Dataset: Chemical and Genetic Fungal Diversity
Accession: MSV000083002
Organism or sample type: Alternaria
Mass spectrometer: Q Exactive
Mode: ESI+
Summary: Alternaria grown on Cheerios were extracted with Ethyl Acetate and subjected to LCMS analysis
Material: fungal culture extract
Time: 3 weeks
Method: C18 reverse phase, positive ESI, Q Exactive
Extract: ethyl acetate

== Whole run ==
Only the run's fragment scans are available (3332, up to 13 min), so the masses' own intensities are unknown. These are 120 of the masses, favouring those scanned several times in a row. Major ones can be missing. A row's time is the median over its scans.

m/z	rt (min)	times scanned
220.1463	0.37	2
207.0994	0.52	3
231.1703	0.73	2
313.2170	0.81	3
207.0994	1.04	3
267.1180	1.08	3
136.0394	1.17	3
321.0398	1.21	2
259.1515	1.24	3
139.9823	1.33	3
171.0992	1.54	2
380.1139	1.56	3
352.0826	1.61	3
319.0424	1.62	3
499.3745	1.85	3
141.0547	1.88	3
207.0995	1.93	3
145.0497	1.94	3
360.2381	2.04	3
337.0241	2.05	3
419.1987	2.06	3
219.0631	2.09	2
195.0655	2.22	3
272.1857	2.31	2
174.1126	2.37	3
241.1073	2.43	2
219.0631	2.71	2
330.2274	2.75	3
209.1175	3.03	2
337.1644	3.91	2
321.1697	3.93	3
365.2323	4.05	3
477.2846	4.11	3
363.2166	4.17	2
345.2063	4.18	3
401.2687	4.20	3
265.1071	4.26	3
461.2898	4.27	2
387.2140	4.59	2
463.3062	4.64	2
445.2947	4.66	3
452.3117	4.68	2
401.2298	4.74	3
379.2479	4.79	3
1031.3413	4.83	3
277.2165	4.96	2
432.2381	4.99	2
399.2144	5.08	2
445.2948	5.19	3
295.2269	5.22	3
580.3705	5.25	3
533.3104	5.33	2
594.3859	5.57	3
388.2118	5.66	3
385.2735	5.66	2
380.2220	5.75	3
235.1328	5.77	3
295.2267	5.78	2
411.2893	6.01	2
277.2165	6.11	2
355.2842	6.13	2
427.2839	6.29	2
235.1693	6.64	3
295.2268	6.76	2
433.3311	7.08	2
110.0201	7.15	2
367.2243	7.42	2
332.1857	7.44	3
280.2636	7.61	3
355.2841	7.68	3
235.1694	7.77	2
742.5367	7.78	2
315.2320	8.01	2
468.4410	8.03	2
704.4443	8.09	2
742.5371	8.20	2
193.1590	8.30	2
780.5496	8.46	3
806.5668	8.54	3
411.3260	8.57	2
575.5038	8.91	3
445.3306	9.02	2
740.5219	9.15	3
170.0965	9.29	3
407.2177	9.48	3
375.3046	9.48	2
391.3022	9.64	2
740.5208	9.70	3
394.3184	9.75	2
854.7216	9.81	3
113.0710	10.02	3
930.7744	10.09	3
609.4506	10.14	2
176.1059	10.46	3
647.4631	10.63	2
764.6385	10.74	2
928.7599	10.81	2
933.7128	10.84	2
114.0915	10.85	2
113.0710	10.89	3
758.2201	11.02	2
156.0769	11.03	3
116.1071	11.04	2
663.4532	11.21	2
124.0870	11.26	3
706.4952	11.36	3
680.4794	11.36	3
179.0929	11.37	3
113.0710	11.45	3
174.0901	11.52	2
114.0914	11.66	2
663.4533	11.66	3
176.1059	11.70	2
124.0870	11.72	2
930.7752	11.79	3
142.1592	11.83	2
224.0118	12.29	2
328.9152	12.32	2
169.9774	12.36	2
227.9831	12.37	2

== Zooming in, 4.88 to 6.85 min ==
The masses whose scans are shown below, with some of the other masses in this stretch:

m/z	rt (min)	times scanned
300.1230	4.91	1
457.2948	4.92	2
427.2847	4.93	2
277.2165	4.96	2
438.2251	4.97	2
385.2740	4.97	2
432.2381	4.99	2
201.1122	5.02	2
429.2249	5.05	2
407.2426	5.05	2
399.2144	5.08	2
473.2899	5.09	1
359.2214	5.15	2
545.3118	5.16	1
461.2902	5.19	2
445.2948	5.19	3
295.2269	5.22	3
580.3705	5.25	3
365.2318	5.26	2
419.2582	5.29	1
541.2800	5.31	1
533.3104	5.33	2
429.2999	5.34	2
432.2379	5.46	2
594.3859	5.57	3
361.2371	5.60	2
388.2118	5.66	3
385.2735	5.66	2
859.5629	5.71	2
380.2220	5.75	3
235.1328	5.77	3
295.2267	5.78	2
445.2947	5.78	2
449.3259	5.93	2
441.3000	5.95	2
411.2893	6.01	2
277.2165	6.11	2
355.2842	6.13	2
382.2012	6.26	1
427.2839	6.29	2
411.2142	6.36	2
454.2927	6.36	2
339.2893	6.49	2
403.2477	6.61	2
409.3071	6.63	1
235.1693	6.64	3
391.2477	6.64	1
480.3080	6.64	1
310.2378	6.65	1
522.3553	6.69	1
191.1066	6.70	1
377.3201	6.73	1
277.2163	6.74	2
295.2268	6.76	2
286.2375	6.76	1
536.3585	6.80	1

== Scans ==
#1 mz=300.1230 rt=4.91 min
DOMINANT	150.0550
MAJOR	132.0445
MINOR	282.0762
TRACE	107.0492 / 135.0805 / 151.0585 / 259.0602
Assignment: Likely formula C17H17NO4 ([M+H]+, ion C17H18NO4+). (p = 0.86).
Assigned peaks:
- 150.0550 = C8H8NO2+
- 135.0805 = C9H11O+
- 132.0445 = C8H6NO+
- 107.0492 = C7H7O+

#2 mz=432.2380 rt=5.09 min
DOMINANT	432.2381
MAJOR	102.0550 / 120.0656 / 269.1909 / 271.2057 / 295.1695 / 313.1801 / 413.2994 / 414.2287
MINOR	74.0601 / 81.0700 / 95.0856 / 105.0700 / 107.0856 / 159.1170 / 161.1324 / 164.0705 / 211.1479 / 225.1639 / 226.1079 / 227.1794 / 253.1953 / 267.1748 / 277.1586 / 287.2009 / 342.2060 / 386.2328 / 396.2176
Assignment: The ion is C24H34NO6+. (p = 1.00).
Assigned peaks:
- 432.2381 = C24H34NO6+ precursor
- 414.2287 = C24H32NO5+
- 396.2176 = C24H30NO4+
- 386.2328 = C23H32NO4+
- 342.2060 = C21H28NO3+
- 313.1801 = C20H25O3+
- 295.1695 = C20H23O2+
- 287.2009 = C19H27O2+
- 271.2057 = C19H27O+
- 269.1909 = C19H25O+
- 267.1748 = C19H23O+
- 253.1953 = C19H25+
- 227.1794 = C17H23+
- 226.1079 = C11H16NO4+
- 225.1639 = C17H21+
- 211.1479 = C16H19+
- 164.0705 = C9H10NO2+
- 161.1324 = C12H17+
- 159.1170 = C12H15+
- 120.0656 = C4H10NO3+
- 107.0856 = C8H11+
- 105.0700 = C8H9+
- 102.0550 = C4H8NO2+
- 95.0856 = C7H11+
- 81.0700 = C6H9+
- 74.0601 = C3H8NO+

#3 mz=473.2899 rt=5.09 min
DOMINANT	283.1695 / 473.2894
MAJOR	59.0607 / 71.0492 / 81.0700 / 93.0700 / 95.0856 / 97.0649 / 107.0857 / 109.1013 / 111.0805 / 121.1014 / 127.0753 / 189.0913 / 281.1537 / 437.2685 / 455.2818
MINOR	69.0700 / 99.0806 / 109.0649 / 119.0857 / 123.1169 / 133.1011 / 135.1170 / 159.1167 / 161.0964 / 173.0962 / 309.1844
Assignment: The ion is C28H41O6+. (p = 0.98).
Assigned peaks:
- 473.2894 = C28H41O6+ precursor
- 437.2685 = C28H37O4+
- 309.1844 = C21H25O2+
- 283.1695 = C19H23O2+
- 281.1537 = C19H21O2+
- 189.0913 = C12H13O2+
- 173.0962 = C12H13O+
- 161.0964 = C11H13O+
- 159.1167 = C12H15+
- 135.1170 = C10H15+
- 133.1011 = C10H13+
- 127.0753 = C7H11O2+
- 123.1169 = C9H15+
- 119.0857 = C9H11+
- 111.0805 = C7H11O+
- 109.1013 = C8H13+
- 109.0649 = C7H9O+
- 107.0857 = C8H11+
- 99.0806 = C6H11O+
- 97.0649 = C6H9O+
- 95.0856 = C7H11+
- 93.0700 = C7H9+
- 81.0700 = C6H9+
- 71.0492 = C4H7O+
- 69.0700 = C5H9+

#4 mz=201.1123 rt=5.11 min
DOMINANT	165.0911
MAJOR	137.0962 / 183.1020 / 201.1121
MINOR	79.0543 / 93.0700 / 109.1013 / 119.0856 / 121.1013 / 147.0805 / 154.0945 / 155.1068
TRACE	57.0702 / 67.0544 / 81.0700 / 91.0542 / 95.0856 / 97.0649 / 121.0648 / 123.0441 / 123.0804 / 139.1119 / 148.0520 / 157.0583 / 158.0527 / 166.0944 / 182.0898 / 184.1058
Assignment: The ion is C10H17O4+. (p = 1.00).
Assigned peaks:
- 201.1121 = C10H17O4+ precursor
- 183.1020 = C10H15O3+
- 165.0911 = C10H13O2+
- 155.1068 = C9H15O2+
- 147.0805 = C10H11O+
- 139.1119 = C9H15O+
- 137.0962 = C9H13O+
- 123.0804 = C8H11O+
- 123.0441 = C7H7O2+
- 121.0648 = C8H9O+
- 119.0856 = C9H11+
- 109.1013 = C8H13+
- 97.0649 = C6H9O+
- 95.0856 = C7H11+
- 93.0700 = C7H9+
- 91.0542 = C7H7+
- 81.0700 = C6H9+
- 79.0543 = C6H7+
- 67.0544 = C5H7+
- 57.0702 = C4H9+

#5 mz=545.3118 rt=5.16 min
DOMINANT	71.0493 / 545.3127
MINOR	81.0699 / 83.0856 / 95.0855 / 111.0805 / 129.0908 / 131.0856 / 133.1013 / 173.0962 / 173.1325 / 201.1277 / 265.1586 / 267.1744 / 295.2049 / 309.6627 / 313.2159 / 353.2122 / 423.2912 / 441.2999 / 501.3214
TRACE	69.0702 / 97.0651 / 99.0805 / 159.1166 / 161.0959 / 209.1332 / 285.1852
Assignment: Tentative composition C31H45O8+. (p = 0.68).
Assigned peaks:
- 545.3127 = C31H45O8+ precursor
- 501.3214 = C30H45O6+
- 441.2999 = C28H41O4+
- 353.2122 = C23H29O3+
- 313.2159 = C21H29O2+
- 295.2049 = C21H27O+
- 285.1852 = C19H25O2+
- 267.1744 = C19H23O+
- 265.1586 = C19H21O+
- 209.1332 = C16H17+
- 201.1277 = C14H17O+
- 173.1325 = C13H17+
- 173.0962 = C12H13O+
- 161.0959 = C11H13O+
- 159.1166 = C12H15+
- 133.1013 = C10H13+
- 131.0856 = C10H11+
- 129.0908 = C7H13O2+
- 111.0805 = C7H11O+
- 99.0805 = C6H11O+
- 97.0651 = C6H9O+
- 95.0855 = C7H11+
- 83.0856 = C6H11+
- 81.0699 = C6H9+
- 71.0493 = C4H7O+
- 69.0702 = C5H9+

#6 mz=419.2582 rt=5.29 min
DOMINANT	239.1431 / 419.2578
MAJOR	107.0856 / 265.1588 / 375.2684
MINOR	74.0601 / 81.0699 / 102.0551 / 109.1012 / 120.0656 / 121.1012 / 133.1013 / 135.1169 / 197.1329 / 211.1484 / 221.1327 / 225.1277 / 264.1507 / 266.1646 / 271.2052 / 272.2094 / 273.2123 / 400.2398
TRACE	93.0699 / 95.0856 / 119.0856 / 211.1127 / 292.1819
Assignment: Tentative composition C28H35O3+. (p = 0.88).
Assigned peaks:
- 419.2578 = C28H35O3+ precursor
- 400.2398 = C28H32O2+•
- 375.2684 = C27H35O+
- 292.1819 = C21H24O+•
- 271.2052 = C19H27O+
- 265.1588 = C19H21O+
- 264.1507 = C19H20O+•
- 239.1431 = C17H19O+
- 225.1277 = C16H17O+
- 221.1327 = C17H17+
- 211.1484 = C16H19+
- 211.1127 = C15H15O+
- 197.1329 = C15H17+
- 135.1169 = C10H15+
- 133.1013 = C10H13+
- 119.0856 = C9H11+
- 109.1012 = C8H13+
- 107.0856 = C8H11+
- 95.0856 = C7H11+
- 93.0699 = C7H9+
- 81.0699 = C6H9+

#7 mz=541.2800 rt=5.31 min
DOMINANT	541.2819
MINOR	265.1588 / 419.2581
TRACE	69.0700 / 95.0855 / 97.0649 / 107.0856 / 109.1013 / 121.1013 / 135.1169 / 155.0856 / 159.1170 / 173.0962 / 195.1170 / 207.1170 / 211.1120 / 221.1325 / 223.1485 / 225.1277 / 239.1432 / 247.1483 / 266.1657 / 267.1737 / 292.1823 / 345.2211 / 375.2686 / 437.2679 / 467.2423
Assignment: The ion is best explained as C31H41O8+.
Assigned peaks:
- 541.2819 = C31H41O8+ precursor
- 467.2423 = C28H35O6+
- 437.2679 = C28H37O4+
- 419.2581 = C28H35O3+
- 375.2686 = C27H35O+
- 345.2211 = C25H29O+
- 292.1823 = C21H24O+•
- 267.1737 = C19H23O+
- 266.1657 = C19H22O+•
- 265.1588 = C19H21O+
- 247.1483 = C19H19+
- 239.1432 = C17H19O+
- 225.1277 = C16H17O+
- 223.1485 = C17H19+
- 221.1325 = C17H17+
- 211.1120 = C15H15O+
- 207.1170 = C16H15+
- 195.1170 = C15H15+
- 173.0962 = C12H13O+
- 159.1170 = C12H15+
- 155.0856 = C12H11+
- 135.1169 = C10H15+
- 109.1013 = C8H13+
- 107.0856 = C8H11+
- 97.0649 = C6H9O+
- 95.0855 = C7H11+
- 69.0700 = C5H9+

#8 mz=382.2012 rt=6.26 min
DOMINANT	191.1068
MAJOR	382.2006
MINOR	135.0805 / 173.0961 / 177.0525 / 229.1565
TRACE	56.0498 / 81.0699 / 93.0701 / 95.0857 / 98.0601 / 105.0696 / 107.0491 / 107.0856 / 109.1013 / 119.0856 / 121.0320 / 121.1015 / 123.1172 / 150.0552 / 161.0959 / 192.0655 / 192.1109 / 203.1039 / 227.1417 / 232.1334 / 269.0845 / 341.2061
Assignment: The ion is C23H28NO4+. (p = 0.96). Likely class: Benzene and substituted derivatives.
Assigned peaks:
- 382.2006 = C23H28NO4+ precursor
- 232.1334 = C14H18NO2+
- 192.0655 = C10H10NO3+
- 191.1068 = C12H15O2+
- 173.0961 = C12H13O+
- 161.0959 = C11H13O+
- 150.0552 = C8H8NO2+
- 135.0805 = C9H11O+
- 98.0601 = C5H8NO+
- 81.0699 = C6H9+
- 56.0498 = C3H6N+

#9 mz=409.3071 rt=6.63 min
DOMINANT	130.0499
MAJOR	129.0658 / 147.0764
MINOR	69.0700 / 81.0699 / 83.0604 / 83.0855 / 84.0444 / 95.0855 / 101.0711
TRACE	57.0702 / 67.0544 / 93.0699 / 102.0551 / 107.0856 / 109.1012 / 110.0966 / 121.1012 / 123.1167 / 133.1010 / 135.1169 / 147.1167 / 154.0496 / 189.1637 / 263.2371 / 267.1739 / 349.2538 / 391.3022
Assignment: C23H40N2O4, seen as [M+H]+: FA 18:2 amide of glutamine. Belongs to N-acyl amide.
Assigned peaks:
- 263.2371 = C18H31O+
- 189.1637 = C14H21+
- 147.1167 = C11H15+
- 147.0764 = C5H11N2O3+
- 135.1169 = C10H15+
- 133.1010 = C10H13+
- 130.0499 = C5H8NO3+
- 129.0658 = C5H9N2O2+
- 123.1167 = C9H15+
- 109.1012 = C8H13+
- 107.0856 = C8H11+
- 102.0551 = C4H8NO2+
- 101.0711 = C4H9N2O+
- 95.0855 = C7H11+
- 93.0699 = C7H9+
- 84.0444 = C4H6NO+
- 83.0855 = C6H11+
- 83.0604 = C4H7N2+
- 81.0699 = C6H9+
- 69.0700 = C5H9+
- 67.0544 = C5H7+
- 57.0702 = C4H9+

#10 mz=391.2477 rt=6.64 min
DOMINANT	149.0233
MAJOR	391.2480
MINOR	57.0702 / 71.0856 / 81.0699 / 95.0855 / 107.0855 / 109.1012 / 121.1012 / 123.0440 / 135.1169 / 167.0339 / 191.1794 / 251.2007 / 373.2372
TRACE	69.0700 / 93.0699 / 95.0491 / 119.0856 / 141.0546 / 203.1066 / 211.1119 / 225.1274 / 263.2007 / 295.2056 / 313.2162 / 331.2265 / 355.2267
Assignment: The ion is C23H35O5+. (p = 1.00). Likely class: Prenol lipids.
Assigned peaks:
- 391.2480 = C23H35O5+ precursor
- 373.2372 = C23H33O4+
- 355.2267 = C23H31O3+
- 331.2265 = C21H31O3+
- 313.2162 = C21H29O2+
- 295.2056 = C21H27O+
- 263.2007 = C17H27O2+
- 251.2007 = C16H27O2+
- 211.1119 = C15H15O+
- 203.1066 = C13H15O2+
- 191.1794 = C14H23+
- 167.0339 = C8H7O4+
- 149.0233 = C8H5O3+
- 141.0546 = C7H9O3+
- 135.1169 = C10H15+
- 123.0440 = C7H7O2+
- 119.0856 = C9H11+
- 109.1012 = C8H13+
- 107.0855 = C8H11+
- 95.0855 = C7H11+
- 95.0491 = C6H7O+
- 93.0699 = C7H9+
- 81.0699 = C6H9+
- 71.0856 = C5H11+
- 69.0700 = C5H9+
- 57.0702 = C4H9+

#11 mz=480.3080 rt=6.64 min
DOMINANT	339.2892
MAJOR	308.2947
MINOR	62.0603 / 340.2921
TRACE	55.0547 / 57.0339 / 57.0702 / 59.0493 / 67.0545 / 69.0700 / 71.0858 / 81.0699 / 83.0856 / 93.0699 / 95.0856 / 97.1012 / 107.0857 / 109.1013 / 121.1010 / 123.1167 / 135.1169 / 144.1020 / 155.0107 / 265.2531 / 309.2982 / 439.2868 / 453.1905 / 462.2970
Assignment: Level 3: LPE 18:1 | C23H46NO7P | [M+H]+.
Assigned peaks:
- 339.2892 = C21H39O3+
- 308.2947 = C20H38NO+
- 144.1020 = C7H14NO2+
- 135.1169 = C10H15+
- 109.1013 = C8H13+
- 97.1012 = C7H13+
- 95.0856 = C7H11+
- 93.0699 = C7H9+
- 83.0856 = C6H11+
- 81.0699 = C6H9+
- 69.0700 = C5H9+
- 67.0545 = C5H7+
- 62.0603 = C2H8NO+
- 59.0493 = C3H7O+
- 57.0702 = C4H9+

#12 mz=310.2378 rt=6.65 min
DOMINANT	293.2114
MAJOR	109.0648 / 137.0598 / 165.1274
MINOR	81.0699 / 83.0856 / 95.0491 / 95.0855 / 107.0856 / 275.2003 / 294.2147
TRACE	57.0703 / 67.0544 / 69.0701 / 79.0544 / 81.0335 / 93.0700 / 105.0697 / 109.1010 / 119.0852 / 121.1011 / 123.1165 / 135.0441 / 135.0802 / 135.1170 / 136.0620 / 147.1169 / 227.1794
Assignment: The ion is C18H32NO3+. (p = 0.99).
Assigned peaks:
- 293.2114 = C18H29O3+
- 275.2003 = C18H27O2+
- 227.1794 = C17H23+
- 165.1274 = C11H17O+
- 147.1169 = C11H15+
- 137.0598 = C8H9O2+
- 135.1170 = C10H15+
- 135.0802 = C9H11O+
- 135.0441 = C8H7O2+
- 123.1165 = C9H15+
- 119.0852 = C9H11+
- 109.1010 = C8H13+
- 109.0648 = C7H9O+
- 107.0856 = C8H11+
- 105.0697 = C8H9+
- 95.0855 = C7H11+
- 95.0491 = C6H7O+
- 93.0700 = C7H9+
- 83.0856 = C6H11+
- 81.0699 = C6H9+
- 81.0335 = C5H5O+
- 79.0544 = C6H7+
- 69.0701 = C5H9+
- 67.0544 = C5H7+
- 57.0703 = C4H9+

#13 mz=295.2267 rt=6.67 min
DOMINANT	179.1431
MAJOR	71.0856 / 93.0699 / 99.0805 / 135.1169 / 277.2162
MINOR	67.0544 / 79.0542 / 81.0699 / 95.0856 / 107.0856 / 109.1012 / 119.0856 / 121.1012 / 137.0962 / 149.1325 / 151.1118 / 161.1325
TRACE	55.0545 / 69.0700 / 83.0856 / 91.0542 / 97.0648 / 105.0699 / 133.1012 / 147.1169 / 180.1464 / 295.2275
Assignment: Likely formula C18H30O3 ([M+H]+, ion C18H31O3+). (p = 0.92).
Assigned peaks:
- 295.2275 = C18H31O3+ precursor
- 277.2162 = C18H29O2+
- 179.1431 = C12H19O+
- 161.1325 = C12H17+
- 151.1118 = C10H15O+
- 149.1325 = C11H17+
- 147.1169 = C11H15+
- 137.0962 = C9H13O+
- 135.1169 = C10H15+
- 133.1012 = C10H13+
- 119.0856 = C9H11+
- 109.1012 = C8H13+
- 107.0856 = C8H11+
- 105.0699 = C8H9+
- 99.0805 = C6H11O+
- 97.0648 = C6H9O+
- 95.0856 = C7H11+
- 93.0699 = C7H9+
- 91.0542 = C7H7+
- 83.0856 = C6H11+
- 81.0699 = C6H9+
- 79.0542 = C6H7+
- 71.0856 = C5H11+
- 69.0700 = C5H9+
- 67.0544 = C5H7+
- 55.0545 = C4H7+

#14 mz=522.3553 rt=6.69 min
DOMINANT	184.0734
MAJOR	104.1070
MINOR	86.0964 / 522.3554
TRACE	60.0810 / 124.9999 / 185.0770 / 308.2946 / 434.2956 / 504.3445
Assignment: Fragments are those of a lysophosphatidylcholine. Mass fits LPC 18:1, C26H52NO7P, as [M+H]+.
Assigned peaks:
- 522.3554 = C26H53NO7P+ precursor
- 504.3445 = C26H51NO6P+
- 308.2946 = C20H38NO+
- 184.0734 = C5H15NO4P+
- 124.9999 = C2H6O4P+
- 104.1070 = C5H14NO+
- 86.0964 = C5H12N+

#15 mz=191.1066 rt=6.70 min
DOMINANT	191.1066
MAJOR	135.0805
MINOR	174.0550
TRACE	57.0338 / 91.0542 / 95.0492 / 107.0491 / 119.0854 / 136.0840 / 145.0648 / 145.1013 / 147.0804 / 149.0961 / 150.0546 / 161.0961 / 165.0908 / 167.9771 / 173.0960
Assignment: The ion is C12H15O2+. (p = 1.00).
Assigned peaks:
- 191.1066 = C12H15O2+ precursor
- 147.0804 = C10H11O+
- 135.0805 = C9H11O+
- 107.0491 = C7H7O+
- 57.0338 = C3H5O+

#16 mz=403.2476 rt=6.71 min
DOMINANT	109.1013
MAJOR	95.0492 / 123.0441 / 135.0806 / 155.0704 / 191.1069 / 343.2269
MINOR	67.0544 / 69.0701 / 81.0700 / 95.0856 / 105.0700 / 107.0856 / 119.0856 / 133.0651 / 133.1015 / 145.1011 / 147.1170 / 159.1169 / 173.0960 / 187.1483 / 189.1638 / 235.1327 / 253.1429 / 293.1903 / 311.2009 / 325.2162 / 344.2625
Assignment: Likely formula C24H34O5 ([M+H]+, ion C24H35O5+). (p = 0.85). Likely class: Prenol lipids.
Assigned peaks:
- 343.2269 = C22H31O3+
- 325.2162 = C22H29O2+
- 311.2009 = C21H27O2+
- 293.1903 = C21H25O+
- 253.1429 = C14H21O4+
- 235.1327 = C14H19O3+
- 191.1069 = C12H15O2+
- 189.1638 = C14H21+
- 187.1483 = C14H19+
- 173.0960 = C12H13O+
- 159.1169 = C12H15+
- 155.0704 = C8H11O3+
- 147.1170 = C11H15+
- 145.1011 = C11H13+
- 135.0806 = C9H11O+
- 133.1015 = C10H13+
- 133.0651 = C9H9O+
- 123.0441 = C7H7O2+
- 119.0856 = C9H11+
- 109.1013 = C8H13+
- 107.0856 = C8H11+
- 105.0700 = C8H9+
- 95.0856 = C7H11+
- 95.0492 = C6H7O+
- 81.0700 = C6H9+
- 69.0701 = C5H9+
- 67.0544 = C5H7+

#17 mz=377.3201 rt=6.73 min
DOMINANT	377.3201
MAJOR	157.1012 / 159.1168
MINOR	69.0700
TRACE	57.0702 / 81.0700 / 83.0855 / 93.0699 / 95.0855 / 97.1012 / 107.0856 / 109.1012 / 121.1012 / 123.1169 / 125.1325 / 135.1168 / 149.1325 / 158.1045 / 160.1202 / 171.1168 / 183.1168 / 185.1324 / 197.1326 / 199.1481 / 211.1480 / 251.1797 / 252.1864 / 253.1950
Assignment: The ion is C28H41+. (p = 0.99).
Assigned peaks:
- 377.3201 = C28H41+ precursor
- 253.1950 = C19H25+
- 251.1797 = C19H23+
- 211.1480 = C16H19+
- 199.1481 = C15H19+
- 197.1326 = C15H17+
- 185.1324 = C14H17+
- 183.1168 = C14H15+
- 171.1168 = C13H15+
- 159.1168 = C12H15+
- 157.1012 = C12H13+
- 149.1325 = C11H17+
- 135.1168 = C10H15+
- 125.1325 = C9H17+
- 123.1169 = C9H15+
- 109.1012 = C8H13+
- 107.0856 = C8H11+
- 97.1012 = C7H13+
- 95.0855 = C7H11+
- 93.0699 = C7H9+
- 83.0855 = C6H11+
- 81.0700 = C6H9+
- 69.0700 = C5H9+
- 57.0702 = C4H9+
Ranked candidates for C28H44O2 [M+H-2H2O]+:
- CC1=C(C=CC2=CCCC3(C)C2CCC3C(C)C=CC(C)C(C)C)CC(O)CC1O 0.06
- CC(C)C(C)C=CC(C)C1CCC2C3=C(CCC21C)C1(C)CCC(O)CC1(O)C=C3 (in silico) 0.05
- none of these 0.89

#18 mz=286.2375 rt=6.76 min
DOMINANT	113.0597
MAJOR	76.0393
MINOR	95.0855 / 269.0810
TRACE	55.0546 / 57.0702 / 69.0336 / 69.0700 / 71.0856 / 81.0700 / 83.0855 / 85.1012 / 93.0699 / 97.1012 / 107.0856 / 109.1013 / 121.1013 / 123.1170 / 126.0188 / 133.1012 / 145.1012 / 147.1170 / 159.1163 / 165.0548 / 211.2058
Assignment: [M+H]+ of C16H31NO3: Gly-C14:0, CCCCCCCCCCCCCC(=O)NCC(=O)O, or an isomer much like it. (p = 0.96). Likely class: Carboxylic acids and derivatives.
Assigned peaks:
- 113.0597 = C6H9O2+
- 109.1013 = C8H13+
- 95.0855 = C7H11+
- 85.1012 = C6H13+
- 81.0700 = C6H9+
- 76.0393 = C2H6NO2+
- 71.0856 = C5H11+
- 69.0336 = C4H5O+
- 57.0702 = C4H9+

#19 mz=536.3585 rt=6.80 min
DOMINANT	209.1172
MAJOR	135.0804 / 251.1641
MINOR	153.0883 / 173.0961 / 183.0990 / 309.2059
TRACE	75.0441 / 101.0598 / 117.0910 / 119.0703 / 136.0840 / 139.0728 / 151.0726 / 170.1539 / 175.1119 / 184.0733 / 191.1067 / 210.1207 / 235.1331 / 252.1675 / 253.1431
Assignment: Likely formula C30H46O7 ([M+NH4]+, ion C30H50NO7+). (p = 0.97). Likely class: Benzene and substituted derivatives.
Assigned peaks:
- 309.2059 = C18H29O4+
- 251.1641 = C15H23O3+
- 209.1172 = C12H17O3+
- 173.0961 = C12H13O+
- 135.0804 = C9H11O+
- 117.0910 = C6H13O2+
- 75.0441 = C3H7O2+

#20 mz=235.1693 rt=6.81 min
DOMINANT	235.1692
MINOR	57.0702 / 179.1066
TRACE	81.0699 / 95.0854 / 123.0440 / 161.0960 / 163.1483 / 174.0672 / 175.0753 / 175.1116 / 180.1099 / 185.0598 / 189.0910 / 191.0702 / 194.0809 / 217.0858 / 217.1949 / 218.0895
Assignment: Likely formula C15H22O2 ([M+H]+, ion C15H23O2+). (p = 0.96).
Assigned peaks:
- 235.1692 = C15H23O2+ precursor
- 179.1066 = C11H15O2+
- 175.1116 = C12H15O+
- 161.0960 = C11H13O+
- 123.0440 = C7H7O2+
- 95.0854 = C7H11+
- 57.0702 = C4H9+
Ranked candidates for C15H22O2 [M+H]+:
- 3,5-Ditert-butyl-4-hydroxybenzaldehyde, CC(C)(C)c1cc(C=O)cc(C(C)(C)C)c1O 0.38
- 3,5-Di-tert-butylsalicylaldehyde, CC(C)(C)c1cc(C=O)c(O)c(C(C)(C)C)c1 0.19
- 3,5-Di-tert-butylbenzoic acid, CC(C)(C)c1cc(C(=O)O)cc(C(C)(C)C)c1 0.04
- none of these 0.39

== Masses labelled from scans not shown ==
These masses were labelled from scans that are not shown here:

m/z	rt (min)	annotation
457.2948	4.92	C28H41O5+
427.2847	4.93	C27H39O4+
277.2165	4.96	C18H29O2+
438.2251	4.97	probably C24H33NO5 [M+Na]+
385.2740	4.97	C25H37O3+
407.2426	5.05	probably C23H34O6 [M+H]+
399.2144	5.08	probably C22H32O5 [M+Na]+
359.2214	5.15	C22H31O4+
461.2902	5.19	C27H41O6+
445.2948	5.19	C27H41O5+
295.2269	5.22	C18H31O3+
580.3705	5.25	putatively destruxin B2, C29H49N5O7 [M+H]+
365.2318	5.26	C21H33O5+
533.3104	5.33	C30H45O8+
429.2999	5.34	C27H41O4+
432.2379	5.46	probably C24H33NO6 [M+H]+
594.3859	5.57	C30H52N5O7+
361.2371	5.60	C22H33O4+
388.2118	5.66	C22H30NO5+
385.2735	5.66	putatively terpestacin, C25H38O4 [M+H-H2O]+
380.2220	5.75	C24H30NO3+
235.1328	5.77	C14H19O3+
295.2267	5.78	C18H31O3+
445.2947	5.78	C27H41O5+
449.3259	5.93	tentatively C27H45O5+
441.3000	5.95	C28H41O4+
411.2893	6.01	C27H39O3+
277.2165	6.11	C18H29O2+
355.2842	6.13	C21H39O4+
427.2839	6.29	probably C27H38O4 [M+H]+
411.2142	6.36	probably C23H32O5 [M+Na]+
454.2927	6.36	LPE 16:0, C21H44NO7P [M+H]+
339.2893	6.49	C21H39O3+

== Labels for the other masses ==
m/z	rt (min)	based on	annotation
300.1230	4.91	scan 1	probably C17H17NO4 [M+H]+
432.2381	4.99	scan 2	C24H34NO6+
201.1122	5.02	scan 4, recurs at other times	C10H17O4+ (perhaps background, or a peak's tail)
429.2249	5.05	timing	probably [M+Na]+ of the molecule that gives 407.2426 (C23H34O6)
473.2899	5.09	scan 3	C28H41O6+
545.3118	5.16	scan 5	tentatively C31H45O8+
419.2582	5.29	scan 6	tentatively C28H35O3+
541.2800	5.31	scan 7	C31H41O8+
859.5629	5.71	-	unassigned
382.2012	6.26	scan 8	C23H28NO4+
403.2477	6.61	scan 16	probably C24H34O5 [M+H]+
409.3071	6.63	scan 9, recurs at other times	putatively FA 18:2 amide of glutamine, C23H40N2O4 [M+H]+ (perhaps background, or a peak's tail)
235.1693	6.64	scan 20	probably C15H22O2 [M+H]+
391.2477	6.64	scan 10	C23H35O5+
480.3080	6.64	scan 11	LPE 18:1, C23H46NO7P [M+H]+
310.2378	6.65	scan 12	C18H32NO3+
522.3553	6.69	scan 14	LPC 18:1, C26H52NO7P [M+H]+
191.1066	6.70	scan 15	C12H15O2+
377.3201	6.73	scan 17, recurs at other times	C28H41+ (perhaps background, or a peak's tail)
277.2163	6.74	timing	probably [M+H-H2O]+ of the molecule that gives 295.2268 (C18H30O3)
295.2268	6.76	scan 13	probably C18H30O3 [M+H]+
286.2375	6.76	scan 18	Gly-C14:0 or an isomer, C16H31NO3 [M+H]+
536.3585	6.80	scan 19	probably C30H46O7 [M+NH4]+

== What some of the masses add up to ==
- At 5.05 min, 2 masses probably come from one molecule, C23H34O6: 407.2426 [M+H]+ and 429.2249 [M+Na]+.
- At 6.76 min, 2 masses probably come from one molecule, C18H30O3: 295.2268 [M+H]+ and 277.2163 [M+H-H2O]+.